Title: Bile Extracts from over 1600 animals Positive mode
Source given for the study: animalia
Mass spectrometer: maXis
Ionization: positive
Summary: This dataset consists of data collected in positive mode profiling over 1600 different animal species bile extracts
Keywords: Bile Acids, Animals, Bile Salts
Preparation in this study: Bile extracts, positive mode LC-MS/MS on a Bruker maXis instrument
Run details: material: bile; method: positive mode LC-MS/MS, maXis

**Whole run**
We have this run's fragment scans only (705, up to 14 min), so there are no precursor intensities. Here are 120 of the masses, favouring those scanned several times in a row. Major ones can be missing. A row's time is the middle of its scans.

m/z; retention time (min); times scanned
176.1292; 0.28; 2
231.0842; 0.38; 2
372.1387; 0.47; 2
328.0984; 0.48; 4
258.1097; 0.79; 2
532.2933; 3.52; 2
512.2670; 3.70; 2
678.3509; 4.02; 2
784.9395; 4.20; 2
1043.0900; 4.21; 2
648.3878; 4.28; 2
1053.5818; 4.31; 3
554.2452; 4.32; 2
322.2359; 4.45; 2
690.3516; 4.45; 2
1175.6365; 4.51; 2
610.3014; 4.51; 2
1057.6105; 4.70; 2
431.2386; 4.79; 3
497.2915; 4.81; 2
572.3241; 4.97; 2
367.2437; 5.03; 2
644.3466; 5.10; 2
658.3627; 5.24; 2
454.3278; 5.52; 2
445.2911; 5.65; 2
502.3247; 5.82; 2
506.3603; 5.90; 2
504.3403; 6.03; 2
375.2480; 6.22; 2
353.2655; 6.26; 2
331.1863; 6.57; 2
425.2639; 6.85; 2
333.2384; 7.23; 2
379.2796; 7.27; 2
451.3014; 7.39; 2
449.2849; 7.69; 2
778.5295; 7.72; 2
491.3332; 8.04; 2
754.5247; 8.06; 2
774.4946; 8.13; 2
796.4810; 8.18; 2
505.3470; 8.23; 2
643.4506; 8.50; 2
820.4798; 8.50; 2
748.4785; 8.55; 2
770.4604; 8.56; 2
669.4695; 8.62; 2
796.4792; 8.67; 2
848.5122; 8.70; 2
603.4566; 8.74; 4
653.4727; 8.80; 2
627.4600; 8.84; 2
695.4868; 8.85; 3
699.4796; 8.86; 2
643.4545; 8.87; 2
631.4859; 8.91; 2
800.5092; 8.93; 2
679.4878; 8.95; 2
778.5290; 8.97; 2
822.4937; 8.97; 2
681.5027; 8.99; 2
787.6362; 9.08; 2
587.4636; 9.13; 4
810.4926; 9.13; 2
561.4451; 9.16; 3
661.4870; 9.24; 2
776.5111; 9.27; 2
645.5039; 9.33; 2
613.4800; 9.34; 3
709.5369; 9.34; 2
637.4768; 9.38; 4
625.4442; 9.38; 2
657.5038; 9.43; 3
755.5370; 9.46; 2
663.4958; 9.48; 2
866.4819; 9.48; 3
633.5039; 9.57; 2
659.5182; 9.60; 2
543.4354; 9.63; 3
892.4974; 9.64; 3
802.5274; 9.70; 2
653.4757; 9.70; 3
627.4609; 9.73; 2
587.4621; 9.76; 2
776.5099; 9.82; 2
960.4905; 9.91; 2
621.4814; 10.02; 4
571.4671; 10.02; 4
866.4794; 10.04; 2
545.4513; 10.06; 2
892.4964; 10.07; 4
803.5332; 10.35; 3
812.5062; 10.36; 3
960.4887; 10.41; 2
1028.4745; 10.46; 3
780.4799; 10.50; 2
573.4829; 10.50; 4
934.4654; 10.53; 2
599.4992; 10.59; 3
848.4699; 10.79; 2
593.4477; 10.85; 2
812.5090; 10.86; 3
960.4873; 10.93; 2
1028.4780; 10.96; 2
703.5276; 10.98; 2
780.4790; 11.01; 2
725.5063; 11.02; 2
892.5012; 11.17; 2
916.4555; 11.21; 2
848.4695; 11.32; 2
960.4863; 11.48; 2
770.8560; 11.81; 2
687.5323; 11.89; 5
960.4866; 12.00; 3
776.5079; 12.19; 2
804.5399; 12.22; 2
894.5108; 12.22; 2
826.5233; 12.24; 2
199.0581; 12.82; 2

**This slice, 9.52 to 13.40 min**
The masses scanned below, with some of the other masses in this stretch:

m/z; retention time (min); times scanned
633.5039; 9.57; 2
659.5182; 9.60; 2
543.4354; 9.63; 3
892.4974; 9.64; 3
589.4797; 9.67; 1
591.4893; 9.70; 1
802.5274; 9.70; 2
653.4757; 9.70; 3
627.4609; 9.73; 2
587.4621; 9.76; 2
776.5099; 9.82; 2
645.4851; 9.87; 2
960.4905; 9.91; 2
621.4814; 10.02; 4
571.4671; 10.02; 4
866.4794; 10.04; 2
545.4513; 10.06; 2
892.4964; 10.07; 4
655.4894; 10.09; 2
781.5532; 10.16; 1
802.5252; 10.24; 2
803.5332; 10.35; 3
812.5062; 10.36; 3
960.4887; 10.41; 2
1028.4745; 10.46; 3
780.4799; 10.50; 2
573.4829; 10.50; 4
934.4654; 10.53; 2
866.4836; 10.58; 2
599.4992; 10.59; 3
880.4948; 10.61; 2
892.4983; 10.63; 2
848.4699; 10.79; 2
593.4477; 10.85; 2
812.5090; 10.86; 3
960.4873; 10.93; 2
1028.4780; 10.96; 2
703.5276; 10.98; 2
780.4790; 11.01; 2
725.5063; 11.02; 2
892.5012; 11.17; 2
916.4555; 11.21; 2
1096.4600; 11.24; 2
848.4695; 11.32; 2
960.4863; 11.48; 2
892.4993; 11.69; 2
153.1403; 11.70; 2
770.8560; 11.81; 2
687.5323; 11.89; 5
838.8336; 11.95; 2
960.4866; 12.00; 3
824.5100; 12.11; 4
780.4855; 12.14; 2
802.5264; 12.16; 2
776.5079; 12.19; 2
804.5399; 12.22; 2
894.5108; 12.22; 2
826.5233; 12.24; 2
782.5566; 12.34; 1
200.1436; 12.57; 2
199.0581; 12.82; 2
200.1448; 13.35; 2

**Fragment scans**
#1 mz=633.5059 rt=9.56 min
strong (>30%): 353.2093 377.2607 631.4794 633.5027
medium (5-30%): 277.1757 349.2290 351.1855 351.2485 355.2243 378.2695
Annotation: A weak lead: HexCer 28:1;O2, C34H65NO8, [M+NH4]+. This scan alone may not settle the call. Confidence 0.69.
Peaks:
277.1757: C12H25N2O5+
351.2485: C16H35N2O6+
377.2607: C18H37N2O6+
633.5027: C34H69N2O8+ (precursor)

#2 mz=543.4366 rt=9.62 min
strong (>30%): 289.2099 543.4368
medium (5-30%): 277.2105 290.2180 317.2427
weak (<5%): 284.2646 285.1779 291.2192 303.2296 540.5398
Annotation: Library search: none. Tentative formulas, best first: C30H59N2O6+ 0.15.

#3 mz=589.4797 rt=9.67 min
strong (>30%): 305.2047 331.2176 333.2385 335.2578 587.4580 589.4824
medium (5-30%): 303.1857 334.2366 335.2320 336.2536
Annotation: Composition C35H66NaO5+; not identified further. This scan alone may not settle the call.

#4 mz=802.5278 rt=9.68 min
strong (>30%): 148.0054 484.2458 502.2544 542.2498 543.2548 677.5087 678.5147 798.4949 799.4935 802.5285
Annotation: Likely formula C44H77NO8S ([M+Na]+, ion C44H77NNaO8S+). Confidence 0.75.
Structure candidates for C44H77NO8S [M+Na]+, most likely first:
CCCCCCCCC=CCCCCCCCC(=O)OC1CCC2(C)C(C1)CC(O)C1C2CC(O)C2(C)C(C(C)CCC(=O)NCCS(=O)(=O)O)CCC12 (in silico): 22%
something else: 78%
Peaks:
148.0054: C4H6NO3S+
802.5285: C44H77NNaO8S+ (precursor)

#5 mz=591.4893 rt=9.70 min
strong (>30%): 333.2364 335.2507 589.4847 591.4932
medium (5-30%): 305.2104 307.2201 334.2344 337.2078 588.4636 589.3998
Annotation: Ion formula probably C35H66NaO5+. The selected precursor is its M+2 isotope peak.

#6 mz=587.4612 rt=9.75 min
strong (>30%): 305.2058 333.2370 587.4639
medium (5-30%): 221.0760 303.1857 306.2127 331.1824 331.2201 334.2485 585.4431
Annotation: Likely formula C35H64O5 ([M+Na]+, ion C35H64NaO5+). Confidence 0.76.
Peaks:
221.0760: C10H14NaO4+
305.2058: C17H30NaO3+
333.2370: C19H34NaO3+
587.4639: C35H64NaO5+ (precursor)

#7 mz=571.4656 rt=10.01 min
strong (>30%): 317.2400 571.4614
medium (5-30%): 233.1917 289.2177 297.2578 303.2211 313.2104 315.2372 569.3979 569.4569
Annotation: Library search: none. Tentative formulas, best first: C32H63N2O6+ 0.18.

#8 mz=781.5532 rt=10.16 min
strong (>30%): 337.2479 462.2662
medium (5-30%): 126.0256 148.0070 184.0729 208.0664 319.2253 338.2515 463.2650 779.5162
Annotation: Ion formula probably C44H79NO8P+. The selected precursor is its M+1 isotope peak.

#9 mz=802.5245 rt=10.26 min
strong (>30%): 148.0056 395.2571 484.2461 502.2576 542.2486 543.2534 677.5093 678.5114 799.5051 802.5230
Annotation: Likely formula C44H77NO8S ([M+Na]+, ion C44H77NNaO8S+). Confidence 0.74.
Structure candidates for C44H77NO8S [M+Na]+, most likely first:
CCCCCCCCC=CCCCCCCCC(=O)OC1CCC2(C)C(C1)CC(O)C1C2CC(O)C2(C)C(C(C)CCC(=O)NCCS(=O)(=O)O)CCC12 (in silico): 22%
something else: 78%
Peaks:
148.0056: C4H6NO3S+
484.2461: C26H39NNaO4S+
502.2576: C26H41NNaO5S+
802.5230: C44H77NNaO8S+ (precursor)

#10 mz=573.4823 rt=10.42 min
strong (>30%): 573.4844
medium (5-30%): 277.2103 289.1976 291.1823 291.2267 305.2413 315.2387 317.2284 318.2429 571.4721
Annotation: Ion formula probably C35H66NaO4+. This scan alone may not settle the call.

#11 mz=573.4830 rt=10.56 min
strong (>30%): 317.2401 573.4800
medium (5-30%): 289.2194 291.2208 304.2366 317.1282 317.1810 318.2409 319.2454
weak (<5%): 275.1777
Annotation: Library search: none. Tentative formulas, best first: C32H65N2O6+ 0.14.

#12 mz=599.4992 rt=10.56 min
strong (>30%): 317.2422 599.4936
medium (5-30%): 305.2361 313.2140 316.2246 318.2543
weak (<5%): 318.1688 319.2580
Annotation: Likely formula C37H68O4 ([M+Na]+, ion C37H68NaO4+). Confidence 0.85.
Structure candidates for C37H68O4 [M+Na]+, most likely first:
8-[(Z)-octadec-9-enoyl]oxynonadec-9-enoic acid, CCCCCCCCC=CCCCCCCCC(=O)OC(C=CCCCCCCCCC)CCCCCCC(=O)O: 19%
methyl (Z,12R)-12-[(Z)-octadec-9-enoyl]oxyoctadec-9-enoate, CCCCCCCCC=CCCCCCCCC(=O)OC(CC=CCCCCCCCC(=O)OC)CCCCCC: 9%
9-[(9Z,12Z)-nonadeca-9,12-dienoyl]oxyoctadecanoic acid, CCCCCCC=CCC=CCCCCCCCC(=O)OC(CCCCCCCCC)CCCCCCCC(=O)O: 5%
something else: 67%
Peaks:
317.2422: C19H34NaO2+
599.4936: C37H68NaO4+ (precursor)

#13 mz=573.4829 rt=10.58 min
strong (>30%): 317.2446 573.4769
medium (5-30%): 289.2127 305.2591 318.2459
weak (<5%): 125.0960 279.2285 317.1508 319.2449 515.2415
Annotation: Likely formula C35H66O4 ([M+Na]+, ion C35H66NaO4+). Confidence 0.70.
Structure candidates for C35H66O4 [M+Na]+, most likely first:
C=CCCCCCCCC(OC(=O)CCCCCCCCCCCCCCC)C1CC(O)C(CCCCC)O1: 6%
C=CCCCCCCCC(O)C1CC(OC(=O)CCCCCCCCCCCCCCC)C(CCCCC)O1: 4%
something else: 90%
Peaks:
279.2285: C16H32NaO2+
289.2127: C17H30NaO2+
317.2446: C19H34NaO2+

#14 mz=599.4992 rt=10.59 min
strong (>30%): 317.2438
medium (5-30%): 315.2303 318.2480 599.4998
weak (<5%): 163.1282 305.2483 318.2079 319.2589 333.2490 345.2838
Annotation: Likely formula C37H68O4 ([M+Na]+, ion C37H68NaO4+). Confidence 0.87.
Structure candidates for C37H68O4 [M+Na]+, most likely first:
8-[(Z)-octadec-9-enoyl]oxynonadec-9-enoic acid, CCCCCCCCC=CCCCCCCCC(=O)OC(C=CCCCCCCCCC)CCCCCCC(=O)O: 20%
methyl (Z,12R)-12-[(Z)-octadec-9-enoyl]oxyoctadec-9-enoate, CCCCCCCCC=CCCCCCCCC(=O)OC(CC=CCCCCCCCC(=O)OC)CCCCCC: 9%
9-[(9Z,12Z)-nonadeca-9,12-dienoyl]oxyoctadecanoic acid, CCCCCCC=CCC=CCCCCCCCC(=O)OC(CCCCCCCCC)CCCCCCCC(=O)O: 5%
something else: 66%
Peaks:
317.2438: C19H34NaO2+
319.2589: C19H36NaO2+
599.4998: C37H68NaO4+ (precursor)

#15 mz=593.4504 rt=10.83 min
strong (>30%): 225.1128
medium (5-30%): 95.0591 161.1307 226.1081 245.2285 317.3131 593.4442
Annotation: Ion formula probably C37H62NaO4+. This scan alone may not settle the call. Confidence 0.70.
Structure candidates for C37H62O4 [M+Na]+, most likely first:
CC(C)CCCC(C)C1CCC2C3CC=C4CC(OC(=O)CCCCCCCCC(=O)O)CCC4(C)C3CCC12C: 24%
CCC(C)C(=O)OCCCCC(=O)OC1CCC2(C)C(=CCC3C2CCC2(C)C(C(C)CCCC(C)C)CCC32)C1: 6%
CCCCCCOC(=O)CCC(=O)OC1CCC2(C)C(=CCC3C2CCC2(C)C(C(C)CCCC(C)C)CCC32)C1: 4%
something else: 66%
Peaks:
225.1128: C12H17O4+

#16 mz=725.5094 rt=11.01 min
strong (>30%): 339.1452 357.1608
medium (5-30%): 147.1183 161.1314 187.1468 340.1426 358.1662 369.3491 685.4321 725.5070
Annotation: Ion formula probably C41H74O8P+. This ion alone may not settle the call. Confidence 0.79.
Peaks:
161.1314: C12H17+
187.1468: C14H19+
369.3491: C27H45+
725.5070: C41H74O8P+ (precursor)

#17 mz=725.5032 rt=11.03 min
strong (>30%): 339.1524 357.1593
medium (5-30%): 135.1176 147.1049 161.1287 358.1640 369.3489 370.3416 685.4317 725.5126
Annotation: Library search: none. Formula: undetermined. Fragments with one fitting formula: 135.1176 C10H15+.

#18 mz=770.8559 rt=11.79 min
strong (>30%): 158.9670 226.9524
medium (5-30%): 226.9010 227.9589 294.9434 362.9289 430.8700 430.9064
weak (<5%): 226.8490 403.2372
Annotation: Reads as salt cluster ion. Confidence 0.90.

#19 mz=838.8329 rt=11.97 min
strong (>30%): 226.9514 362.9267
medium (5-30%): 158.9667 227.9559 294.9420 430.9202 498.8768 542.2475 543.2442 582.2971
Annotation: Reads as salt cluster ion. Confidence 0.89.

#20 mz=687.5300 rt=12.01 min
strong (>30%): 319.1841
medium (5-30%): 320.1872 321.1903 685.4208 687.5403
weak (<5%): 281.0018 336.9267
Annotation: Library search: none. Tentative formulas, best first: C39H76O7P+ 0.35.

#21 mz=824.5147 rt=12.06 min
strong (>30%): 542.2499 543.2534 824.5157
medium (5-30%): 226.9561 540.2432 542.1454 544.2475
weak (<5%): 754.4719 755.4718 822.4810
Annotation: Ion formula probably C46H76NNaO8P+. This ion alone may not settle the call.

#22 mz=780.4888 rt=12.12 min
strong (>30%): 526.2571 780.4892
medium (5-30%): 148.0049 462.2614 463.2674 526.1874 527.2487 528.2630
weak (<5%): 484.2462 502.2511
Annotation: Ion formula probably C41H76KNO8P+. This ion alone may not settle the call.

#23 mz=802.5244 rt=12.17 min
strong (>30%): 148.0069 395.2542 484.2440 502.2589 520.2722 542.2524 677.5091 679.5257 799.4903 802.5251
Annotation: Likely formula C44H77NO8S ([M+Na]+, ion C44H77NNaO8S+). Confidence 0.74.
Structure candidates for C44H77NO8S [M+Na]+, most likely first:
CCCCCCCCC=CCCCCCCCC(=O)OC1CCC2(C)C(C1)CC(O)C1C2CC(O)C2(C)C(C(C)CCC(=O)NCCS(=O)(=O)O)CCC12 (in silico): 22%
something else: 78%
Peaks:
148.0069: C4H6NO3S+
502.2589: C26H41NNaO5S+
802.5251: C44H77NNaO8S+ (precursor)

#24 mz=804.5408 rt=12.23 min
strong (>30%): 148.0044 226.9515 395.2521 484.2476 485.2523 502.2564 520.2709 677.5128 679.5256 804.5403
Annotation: A weak lead: PC 36:4, C44H80NO8P, [M+Na]+. This scan alone may not settle the call. Confidence 0.53.
Peaks:
484.2476: C24H39NO7P+

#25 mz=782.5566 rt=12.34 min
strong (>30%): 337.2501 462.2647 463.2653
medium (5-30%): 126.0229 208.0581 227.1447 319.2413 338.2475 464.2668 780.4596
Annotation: Likely formula C42H82NO8P ([M+Na]+, ion C42H82NNaO8P+). This scan alone may not settle the call. Confidence 0.72.
Peaks:
227.1447: C16H19O+
462.2647: C22H41NO7P+

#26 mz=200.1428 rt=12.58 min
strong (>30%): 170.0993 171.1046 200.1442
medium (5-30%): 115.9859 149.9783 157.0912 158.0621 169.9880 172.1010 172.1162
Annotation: Composition C14H18N+; not identified further. This scan alone may not settle the call.

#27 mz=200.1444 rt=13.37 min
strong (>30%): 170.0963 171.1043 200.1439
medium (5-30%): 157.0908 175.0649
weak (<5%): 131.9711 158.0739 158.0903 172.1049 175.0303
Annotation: Likely formula C14H17N ([M+H]+, ion C14H18N+). Confidence 0.88.
Peaks:
170.0963: C12H12N+ loss of C2H6
200.1439: C14H18N+ (precursor)

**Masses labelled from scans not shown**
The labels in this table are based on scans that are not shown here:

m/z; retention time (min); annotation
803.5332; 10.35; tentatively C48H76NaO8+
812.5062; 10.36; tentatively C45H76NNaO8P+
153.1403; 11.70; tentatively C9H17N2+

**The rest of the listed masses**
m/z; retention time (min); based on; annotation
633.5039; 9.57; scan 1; tentatively HexCer 28:1;O2, C34H65NO8 [M+NH4]+
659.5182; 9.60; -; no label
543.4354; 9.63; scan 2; no label
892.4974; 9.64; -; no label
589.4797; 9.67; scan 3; probably C35H66NaO5+
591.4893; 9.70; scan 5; perhaps an isotope peak of C35H66NaO5+
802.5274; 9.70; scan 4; probably C44H77NO8S [M+Na]+
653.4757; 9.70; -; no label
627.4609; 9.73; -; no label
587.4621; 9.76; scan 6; probably C35H64O5 [M+Na]+
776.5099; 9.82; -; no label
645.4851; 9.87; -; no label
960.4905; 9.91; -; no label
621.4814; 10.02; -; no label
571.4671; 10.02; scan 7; no label
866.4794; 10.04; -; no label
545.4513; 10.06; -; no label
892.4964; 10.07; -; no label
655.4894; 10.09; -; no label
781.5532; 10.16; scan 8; perhaps an isotope peak of C44H79NO8P+
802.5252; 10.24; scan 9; probably C44H77NO8S [M+Na]+
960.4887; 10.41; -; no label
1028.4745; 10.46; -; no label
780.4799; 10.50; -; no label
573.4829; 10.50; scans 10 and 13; probably C35H66O4 [M+Na]+
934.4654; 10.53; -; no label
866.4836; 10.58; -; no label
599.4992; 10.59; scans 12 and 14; probably C37H68O4 [M+Na]+
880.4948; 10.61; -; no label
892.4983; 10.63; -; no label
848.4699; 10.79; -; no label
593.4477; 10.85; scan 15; tentatively C37H62NaO4+
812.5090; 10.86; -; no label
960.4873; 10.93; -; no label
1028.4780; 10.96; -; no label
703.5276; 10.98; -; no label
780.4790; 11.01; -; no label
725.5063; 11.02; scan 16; tentatively C41H74O8P+
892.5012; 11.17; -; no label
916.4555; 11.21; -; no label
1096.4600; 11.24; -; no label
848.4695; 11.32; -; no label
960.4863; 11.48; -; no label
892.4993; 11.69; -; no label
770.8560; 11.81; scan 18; probably a salt cluster ion
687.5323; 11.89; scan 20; no label
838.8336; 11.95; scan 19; probably a salt cluster ion
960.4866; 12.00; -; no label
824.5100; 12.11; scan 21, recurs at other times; tentatively C46H76NNaO8P+ (perhaps background, or a peak's tail)
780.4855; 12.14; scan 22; tentatively C41H76KNO8P+
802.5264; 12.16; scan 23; probably C44H77NO8S [M+Na]+
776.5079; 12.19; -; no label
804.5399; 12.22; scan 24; tentatively PC 36:4, C44H80NO8P [M+Na]+
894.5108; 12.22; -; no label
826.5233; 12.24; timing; probably [M+2Na-H]+ of the molecule that gives 804.5399 (tentatively PC 36:4)
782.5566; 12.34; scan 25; probably C42H82NO8P [M+Na]+
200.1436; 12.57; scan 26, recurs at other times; probably C14H18N+ (perhaps background, or a peak's tail)
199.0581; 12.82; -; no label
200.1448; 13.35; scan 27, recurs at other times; probably C14H17N [M+H]+ (perhaps background, or a peak's tail)

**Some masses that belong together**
- At 12.22 min, 2 masses probably come from one molecule, tentatively PC 36:4 (C44H80NO8P): 804.5399 [M+Na]+ and 826.5233 [M+2Na-H]+.